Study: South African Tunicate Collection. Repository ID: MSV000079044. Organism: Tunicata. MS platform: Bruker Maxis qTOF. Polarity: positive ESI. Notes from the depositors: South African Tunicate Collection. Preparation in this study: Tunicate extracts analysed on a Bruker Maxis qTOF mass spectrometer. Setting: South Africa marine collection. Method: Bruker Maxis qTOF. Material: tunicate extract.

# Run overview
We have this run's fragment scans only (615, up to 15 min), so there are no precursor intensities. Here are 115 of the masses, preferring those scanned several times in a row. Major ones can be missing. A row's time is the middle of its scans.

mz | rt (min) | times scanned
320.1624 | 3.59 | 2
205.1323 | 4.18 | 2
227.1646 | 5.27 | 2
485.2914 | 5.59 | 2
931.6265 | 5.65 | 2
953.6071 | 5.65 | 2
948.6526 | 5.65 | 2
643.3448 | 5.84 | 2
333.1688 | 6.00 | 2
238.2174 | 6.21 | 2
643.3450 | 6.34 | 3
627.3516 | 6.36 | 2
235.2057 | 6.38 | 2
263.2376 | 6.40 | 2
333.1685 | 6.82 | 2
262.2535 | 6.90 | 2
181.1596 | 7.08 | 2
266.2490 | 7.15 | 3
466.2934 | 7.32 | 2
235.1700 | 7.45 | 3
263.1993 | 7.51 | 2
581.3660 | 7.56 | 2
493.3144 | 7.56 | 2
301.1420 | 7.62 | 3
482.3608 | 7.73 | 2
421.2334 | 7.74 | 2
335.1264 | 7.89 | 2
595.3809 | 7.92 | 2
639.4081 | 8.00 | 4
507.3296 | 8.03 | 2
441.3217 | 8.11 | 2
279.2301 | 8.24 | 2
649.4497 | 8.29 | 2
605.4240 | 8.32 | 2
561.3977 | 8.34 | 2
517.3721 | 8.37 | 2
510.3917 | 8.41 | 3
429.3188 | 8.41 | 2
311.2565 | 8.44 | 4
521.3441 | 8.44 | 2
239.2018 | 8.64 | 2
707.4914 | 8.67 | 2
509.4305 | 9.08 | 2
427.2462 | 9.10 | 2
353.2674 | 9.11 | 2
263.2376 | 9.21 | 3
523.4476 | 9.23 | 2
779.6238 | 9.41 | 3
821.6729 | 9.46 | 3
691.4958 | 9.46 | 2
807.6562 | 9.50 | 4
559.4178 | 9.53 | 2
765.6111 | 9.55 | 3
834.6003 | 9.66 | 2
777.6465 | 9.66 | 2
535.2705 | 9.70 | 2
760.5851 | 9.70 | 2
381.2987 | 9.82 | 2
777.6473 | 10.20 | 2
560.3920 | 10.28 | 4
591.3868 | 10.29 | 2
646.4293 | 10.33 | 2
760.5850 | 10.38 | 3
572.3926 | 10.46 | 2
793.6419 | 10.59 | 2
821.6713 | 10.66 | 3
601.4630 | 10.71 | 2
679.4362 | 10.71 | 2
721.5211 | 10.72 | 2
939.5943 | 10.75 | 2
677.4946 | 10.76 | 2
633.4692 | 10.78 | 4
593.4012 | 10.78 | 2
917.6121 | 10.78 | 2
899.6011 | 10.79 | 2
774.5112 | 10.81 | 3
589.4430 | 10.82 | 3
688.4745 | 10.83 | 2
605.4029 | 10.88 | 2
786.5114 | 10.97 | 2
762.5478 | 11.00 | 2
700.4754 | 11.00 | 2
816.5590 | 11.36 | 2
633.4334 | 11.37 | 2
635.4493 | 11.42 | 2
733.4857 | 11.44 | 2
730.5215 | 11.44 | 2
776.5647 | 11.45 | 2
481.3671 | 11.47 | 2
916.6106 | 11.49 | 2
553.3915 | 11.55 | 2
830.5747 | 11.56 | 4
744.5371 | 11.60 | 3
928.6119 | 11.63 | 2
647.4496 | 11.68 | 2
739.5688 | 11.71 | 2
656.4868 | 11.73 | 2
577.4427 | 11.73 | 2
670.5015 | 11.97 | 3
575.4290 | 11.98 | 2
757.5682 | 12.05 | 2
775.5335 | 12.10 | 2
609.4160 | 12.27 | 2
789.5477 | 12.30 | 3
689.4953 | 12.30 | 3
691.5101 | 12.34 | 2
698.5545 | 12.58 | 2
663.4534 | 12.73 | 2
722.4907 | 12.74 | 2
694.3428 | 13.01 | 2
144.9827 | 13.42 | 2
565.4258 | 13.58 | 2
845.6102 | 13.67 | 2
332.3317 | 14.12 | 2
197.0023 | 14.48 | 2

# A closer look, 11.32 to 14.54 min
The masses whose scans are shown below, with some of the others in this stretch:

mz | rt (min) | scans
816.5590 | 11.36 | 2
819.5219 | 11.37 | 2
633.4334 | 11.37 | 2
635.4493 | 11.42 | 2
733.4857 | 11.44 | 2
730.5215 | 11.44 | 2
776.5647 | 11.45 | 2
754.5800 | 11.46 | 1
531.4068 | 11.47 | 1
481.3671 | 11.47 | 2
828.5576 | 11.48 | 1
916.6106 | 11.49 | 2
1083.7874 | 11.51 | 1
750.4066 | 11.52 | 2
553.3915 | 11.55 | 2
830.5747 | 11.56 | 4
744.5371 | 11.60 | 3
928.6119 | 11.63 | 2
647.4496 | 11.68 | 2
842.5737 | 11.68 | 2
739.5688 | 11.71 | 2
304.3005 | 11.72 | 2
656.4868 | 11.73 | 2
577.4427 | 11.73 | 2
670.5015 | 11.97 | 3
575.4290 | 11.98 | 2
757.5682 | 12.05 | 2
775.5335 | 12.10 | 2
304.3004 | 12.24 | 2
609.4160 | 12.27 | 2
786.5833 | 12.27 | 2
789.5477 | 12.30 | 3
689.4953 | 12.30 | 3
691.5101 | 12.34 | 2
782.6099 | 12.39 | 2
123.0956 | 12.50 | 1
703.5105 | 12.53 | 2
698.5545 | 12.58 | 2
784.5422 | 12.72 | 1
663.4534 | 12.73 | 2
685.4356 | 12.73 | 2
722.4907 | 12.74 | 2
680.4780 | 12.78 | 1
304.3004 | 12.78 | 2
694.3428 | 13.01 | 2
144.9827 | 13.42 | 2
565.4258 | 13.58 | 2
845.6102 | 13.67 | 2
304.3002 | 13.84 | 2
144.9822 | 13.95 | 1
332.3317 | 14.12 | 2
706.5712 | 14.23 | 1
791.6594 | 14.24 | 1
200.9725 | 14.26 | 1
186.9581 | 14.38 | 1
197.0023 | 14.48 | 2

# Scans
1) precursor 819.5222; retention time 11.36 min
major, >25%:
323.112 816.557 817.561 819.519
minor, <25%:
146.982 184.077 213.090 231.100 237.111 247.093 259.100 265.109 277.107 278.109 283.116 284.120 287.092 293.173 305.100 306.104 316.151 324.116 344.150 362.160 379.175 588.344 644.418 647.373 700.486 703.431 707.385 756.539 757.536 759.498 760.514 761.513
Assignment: Ion C44H76NaO12+, likely [M+Na]+ of C44H76O12; structure open.
Annotated peaks:
231.100 C12H16NaO3+
237.111 C11H18NaO4+
247.093 C12H16NaO4+
265.109 C14H17O5+
293.173 C15H26NaO4+
647.373 C34H56NaO10+
759.498 C42H72NaO10+
761.513 C42H74NaO10+
819.519 C44H76NaO12+ (precursor)

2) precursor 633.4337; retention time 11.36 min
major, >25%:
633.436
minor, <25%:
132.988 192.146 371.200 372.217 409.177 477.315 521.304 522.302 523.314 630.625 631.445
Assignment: Ion formula probably C35H62NaO8+.

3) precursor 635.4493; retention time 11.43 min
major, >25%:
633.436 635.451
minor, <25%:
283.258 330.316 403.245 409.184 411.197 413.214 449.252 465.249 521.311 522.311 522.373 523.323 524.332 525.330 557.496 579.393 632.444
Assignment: Formula candidates: C35H64NaO8+ 0.17. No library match.

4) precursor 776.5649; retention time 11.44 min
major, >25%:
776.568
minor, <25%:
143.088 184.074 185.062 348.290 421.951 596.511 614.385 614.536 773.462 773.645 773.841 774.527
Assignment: Ion formula probably C45H79NO7P+. A better scan would help confirm this.

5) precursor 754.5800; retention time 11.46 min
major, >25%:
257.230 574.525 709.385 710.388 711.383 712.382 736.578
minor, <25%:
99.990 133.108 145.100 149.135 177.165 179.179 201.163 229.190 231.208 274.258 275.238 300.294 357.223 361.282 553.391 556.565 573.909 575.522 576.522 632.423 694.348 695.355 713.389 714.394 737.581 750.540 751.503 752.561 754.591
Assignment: Ion formula probably C43H80NO9+. Some main peaks are unassigned, so the spectrum may be mixed.

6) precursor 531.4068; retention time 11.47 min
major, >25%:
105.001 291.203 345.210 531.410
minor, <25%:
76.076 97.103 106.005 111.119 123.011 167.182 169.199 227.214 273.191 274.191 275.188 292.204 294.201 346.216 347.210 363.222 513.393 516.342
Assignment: Level 2: C30H58O5S | [M+H]+ | C(CCCCCCCCCC)COC(=O)CCSCCC(=O)OCCCCCCC(O)CCCCC The spectrum does not place double bonds or branches.
Annotated peaks:
105.001 C3H5O2S+
123.011 C3H7O3S+
273.191 C15H29O2S+
345.210 C18H33O4S+
363.222 C18H35O5S+
531.410 C30H59O5S+ (precursor)

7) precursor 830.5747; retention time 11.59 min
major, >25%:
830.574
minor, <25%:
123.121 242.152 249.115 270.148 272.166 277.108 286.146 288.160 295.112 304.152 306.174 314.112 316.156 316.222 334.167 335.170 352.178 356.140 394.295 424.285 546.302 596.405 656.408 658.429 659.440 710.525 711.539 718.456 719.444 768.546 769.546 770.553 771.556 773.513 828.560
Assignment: Precursor loses C2H4O2 to 770.553. Formula: undetermined. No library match.

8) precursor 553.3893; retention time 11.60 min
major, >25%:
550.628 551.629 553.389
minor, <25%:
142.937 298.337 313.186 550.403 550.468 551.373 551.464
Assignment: Elutes with scan 6, and the two masses fit one molecule, C30H58O5S, as [M+H]+ there and [M+Na]+ here. The ion is then C30H58NaO5S+.

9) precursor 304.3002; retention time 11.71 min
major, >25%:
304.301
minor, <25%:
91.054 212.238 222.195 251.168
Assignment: Ion formula C21H38N+; adduct and structure open. Class: Benzene and substituted derivatives.
Annotated peaks:
91.054 C7H7+
212.238 C14H30N+
304.301 C21H38N+ (precursor)

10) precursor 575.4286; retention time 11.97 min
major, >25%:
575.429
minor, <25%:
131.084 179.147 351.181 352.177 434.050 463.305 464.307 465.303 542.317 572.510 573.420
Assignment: Ion formula probably C33H60NaO6+. A better scan would help confirm this.
Annotated peaks:
351.181 C17H28NaO6+
463.305 C25H44NaO6+
575.429 C33H60NaO6+ (precursor)

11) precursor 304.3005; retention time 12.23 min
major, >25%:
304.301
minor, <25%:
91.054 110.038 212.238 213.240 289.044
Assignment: Ion formula C21H38N+; adduct and structure open. Class: Benzene and substituted derivatives.
Annotated peaks:
91.054 C7H7+
212.238 C14H30N+
304.301 C21H38N+ (precursor)

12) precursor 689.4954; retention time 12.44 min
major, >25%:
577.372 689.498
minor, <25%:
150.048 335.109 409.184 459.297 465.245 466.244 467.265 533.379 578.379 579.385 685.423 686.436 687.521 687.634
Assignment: Formula candidates: C39H70NaO8+ 0.16. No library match.

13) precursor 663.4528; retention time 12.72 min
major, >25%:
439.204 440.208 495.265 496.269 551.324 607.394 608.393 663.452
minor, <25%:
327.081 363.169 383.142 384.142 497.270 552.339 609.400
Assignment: Putatively Tris(2,4-di-tert-butylphenyl)phosphate (C42H63O4P, [M+H]+): CC(C)(C)c1ccc(OP(=O)(Oc2ccc(C(C)(C)C)cc2C(C)(C)C)Oc2ccc(C(C)(C)C)cc2C(C)(C)C)c(C(C)(C)C)c1. Belongs to Organic acids and derivatives / Organic phosphoric acids and derivatives.
Annotated peaks:
383.142 C22H24O4P+
439.204 C26H32O4P+
495.265 C30H40O4P+
607.394 C38H56O4P+
663.452 C42H64O4P+ (precursor)

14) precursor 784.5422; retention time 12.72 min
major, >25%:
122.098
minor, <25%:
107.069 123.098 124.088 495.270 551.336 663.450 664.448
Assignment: Small ions: 122.098 C8H12N+, 107.069 C4H11O3+. Formula: undetermined. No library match.

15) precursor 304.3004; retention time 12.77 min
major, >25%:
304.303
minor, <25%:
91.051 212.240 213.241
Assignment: Ion formula C21H38N+; adduct and structure open. A better scan would help confirm this.

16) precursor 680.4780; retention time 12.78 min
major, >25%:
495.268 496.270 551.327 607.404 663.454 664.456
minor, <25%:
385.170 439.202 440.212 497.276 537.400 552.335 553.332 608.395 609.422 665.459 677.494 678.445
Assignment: Comes out with scan 13, and together they fit one molecule, C42H63O4P, as [M+H]+ there and [M+NH4]+ here. The ion is then C42H67NO4P+.
Annotated peaks:
439.202 C26H32O4P+
495.268 C30H40O4P+
551.327 C34H48O4P+
663.454 C42H64O4P+

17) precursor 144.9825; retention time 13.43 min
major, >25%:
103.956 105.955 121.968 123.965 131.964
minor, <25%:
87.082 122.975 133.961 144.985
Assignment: Reads as inorganic or metal-containing ion.

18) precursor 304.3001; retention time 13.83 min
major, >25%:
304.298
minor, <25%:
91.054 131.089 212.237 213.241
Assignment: Ion formula C21H38N+; adduct and structure open. Class: Benzene and substituted derivatives.
Annotated peaks:
91.054 C7H7+
212.237 C14H30N+
304.298 C21H38N+ (precursor)

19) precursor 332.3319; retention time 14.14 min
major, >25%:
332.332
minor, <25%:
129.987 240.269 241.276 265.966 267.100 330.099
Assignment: [M]+ of C23H42N; a weak lead is Benzyl-dimethyl-tetradecylammonium, CCCCCCCCCCCCCC[N+](C)(C)Cc1ccccc1 or something close to it.

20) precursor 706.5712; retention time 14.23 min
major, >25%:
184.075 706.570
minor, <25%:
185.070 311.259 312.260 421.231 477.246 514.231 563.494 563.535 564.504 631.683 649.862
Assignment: Level 3: PC O-31:0 | C39H80NO7P | [M+H]+.
Annotated peaks:
311.259 C19H35O3+
706.570 C39H81NO7P+ (precursor)

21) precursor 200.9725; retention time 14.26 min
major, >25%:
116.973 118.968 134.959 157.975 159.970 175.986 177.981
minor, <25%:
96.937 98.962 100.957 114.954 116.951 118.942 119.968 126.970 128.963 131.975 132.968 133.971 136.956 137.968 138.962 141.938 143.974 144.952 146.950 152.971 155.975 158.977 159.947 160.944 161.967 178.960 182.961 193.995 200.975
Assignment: Reads as inorganic or metal-containing ion.

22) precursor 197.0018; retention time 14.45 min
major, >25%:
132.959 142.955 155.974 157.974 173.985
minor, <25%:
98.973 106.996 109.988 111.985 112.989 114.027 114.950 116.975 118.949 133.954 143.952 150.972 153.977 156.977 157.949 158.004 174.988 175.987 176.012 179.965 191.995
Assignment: Ion formula probably C7H5N2O3S+. Some main peaks are unassigned, so the spectrum may be mixed.

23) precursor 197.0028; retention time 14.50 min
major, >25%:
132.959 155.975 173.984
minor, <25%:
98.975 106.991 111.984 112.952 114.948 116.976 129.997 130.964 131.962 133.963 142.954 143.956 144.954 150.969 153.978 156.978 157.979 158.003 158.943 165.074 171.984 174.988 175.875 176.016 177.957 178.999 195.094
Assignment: Reads as inorganic or metal-containing ion.

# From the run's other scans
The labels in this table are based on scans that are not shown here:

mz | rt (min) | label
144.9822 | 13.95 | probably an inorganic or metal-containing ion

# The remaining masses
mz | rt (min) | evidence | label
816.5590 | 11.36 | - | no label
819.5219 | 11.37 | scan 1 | probably C44H76O12 [M+Na]+
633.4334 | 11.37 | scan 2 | tentatively C35H62NaO8+
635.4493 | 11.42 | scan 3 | no label
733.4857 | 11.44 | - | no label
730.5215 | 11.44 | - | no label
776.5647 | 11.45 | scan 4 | tentatively C45H79NO7P+
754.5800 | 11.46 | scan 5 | tentatively C43H80NO9+ (the spectrum may be mixed)
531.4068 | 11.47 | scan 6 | putatively CCCCCCCCCCCCOC(=O)CCSCCC(=O)OCCCCCCC(O)CCCCC or an isomer, C30H58O5S [M+H]+, usually a lab contaminant
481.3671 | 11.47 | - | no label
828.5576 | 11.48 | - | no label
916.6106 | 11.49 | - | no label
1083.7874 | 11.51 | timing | probably [2M+Na]+ of the molecule that gives 531.4068 (putatively CCCCCCCCCCCCOC(=O)CCSCCC(=O)OCCCCCCC(O)CCCCC or an isomer), usually a lab contaminant
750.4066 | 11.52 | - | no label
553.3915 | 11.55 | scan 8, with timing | probably [M+Na]+ of the molecule that gives 531.4068 (putatively CCCCCCCCCCCCOC(=O)CCSCCC(=O)OCCCCCCC(O)CCCCC or an isomer), usually a lab contaminant
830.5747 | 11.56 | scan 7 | no label
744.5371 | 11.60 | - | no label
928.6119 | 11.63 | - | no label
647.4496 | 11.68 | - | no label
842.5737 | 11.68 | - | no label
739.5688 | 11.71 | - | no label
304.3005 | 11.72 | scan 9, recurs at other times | C21H38N+ (perhaps background, or a peak's tail)
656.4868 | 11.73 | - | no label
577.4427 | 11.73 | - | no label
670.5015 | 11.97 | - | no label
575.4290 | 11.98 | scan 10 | tentatively C33H60NaO6+
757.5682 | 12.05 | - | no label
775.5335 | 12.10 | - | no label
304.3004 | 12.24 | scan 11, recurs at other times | C21H38N+ (perhaps background, or a peak's tail)
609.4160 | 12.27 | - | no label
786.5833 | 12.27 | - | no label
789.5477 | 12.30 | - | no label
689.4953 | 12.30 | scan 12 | no label
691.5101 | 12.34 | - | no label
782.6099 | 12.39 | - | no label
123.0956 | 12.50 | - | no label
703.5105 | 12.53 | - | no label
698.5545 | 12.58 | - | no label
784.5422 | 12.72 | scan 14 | no label
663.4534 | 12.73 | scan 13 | putatively Tris(2,4-di-tert-butylphenyl)phosphate, C42H63O4P [M+H]+, usually a lab contaminant
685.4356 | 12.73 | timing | probably [M+Na]+ of the molecule that gives 663.4534 (putatively Tris(2,4-di-tert-butylphenyl)phosphate), usually a lab contaminant
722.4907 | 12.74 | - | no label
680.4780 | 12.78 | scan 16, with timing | probably [M+NH4]+ of the molecule that gives 663.4534 (putatively Tris(2,4-di-tert-butylphenyl)phosphate), usually a lab contaminant
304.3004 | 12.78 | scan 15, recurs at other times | probably C21H38N+ (perhaps background, or a peak's tail)
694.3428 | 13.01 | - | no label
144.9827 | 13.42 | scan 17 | probably an inorganic or metal-containing ion
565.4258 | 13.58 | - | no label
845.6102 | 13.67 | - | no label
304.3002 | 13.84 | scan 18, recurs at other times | C21H38N+ (perhaps background, or a peak's tail)
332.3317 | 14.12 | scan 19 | tentatively Benzyl-dimethyl-tetradecylammonium or an isomer, C23H42N [M]+, usually a lab contaminant
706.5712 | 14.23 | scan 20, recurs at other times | PC O-31:0, C39H80NO7P [M+H]+ (perhaps background, or a peak's tail)
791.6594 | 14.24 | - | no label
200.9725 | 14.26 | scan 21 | probably an inorganic or metal-containing ion
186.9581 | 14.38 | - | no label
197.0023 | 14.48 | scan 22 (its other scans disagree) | tentatively C7H5N2O3S+ (the spectrum may be mixed)

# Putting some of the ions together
- At 11.47 min, 3 masses probably come from one molecule, putatively CCCCCCCCCCCCOC(=O)CCSCCC(=O)OCCCCCCC(O)CCCCC or an isomer (C30H58O5S), usually a lab contaminant: 531.4068 [M+H]+, 553.3915 [M+Na]+ and 1083.7874 [2M+Na]+.
- At 12.73 min, 3 masses probably come from one molecule, putatively Tris(2,4-di-tert-butylphenyl)phosphate (C42H63O4P), usually a lab contaminant: 663.4534 [M+H]+, 685.4356 [M+Na]+ and 680.4780 [M+NH4]+.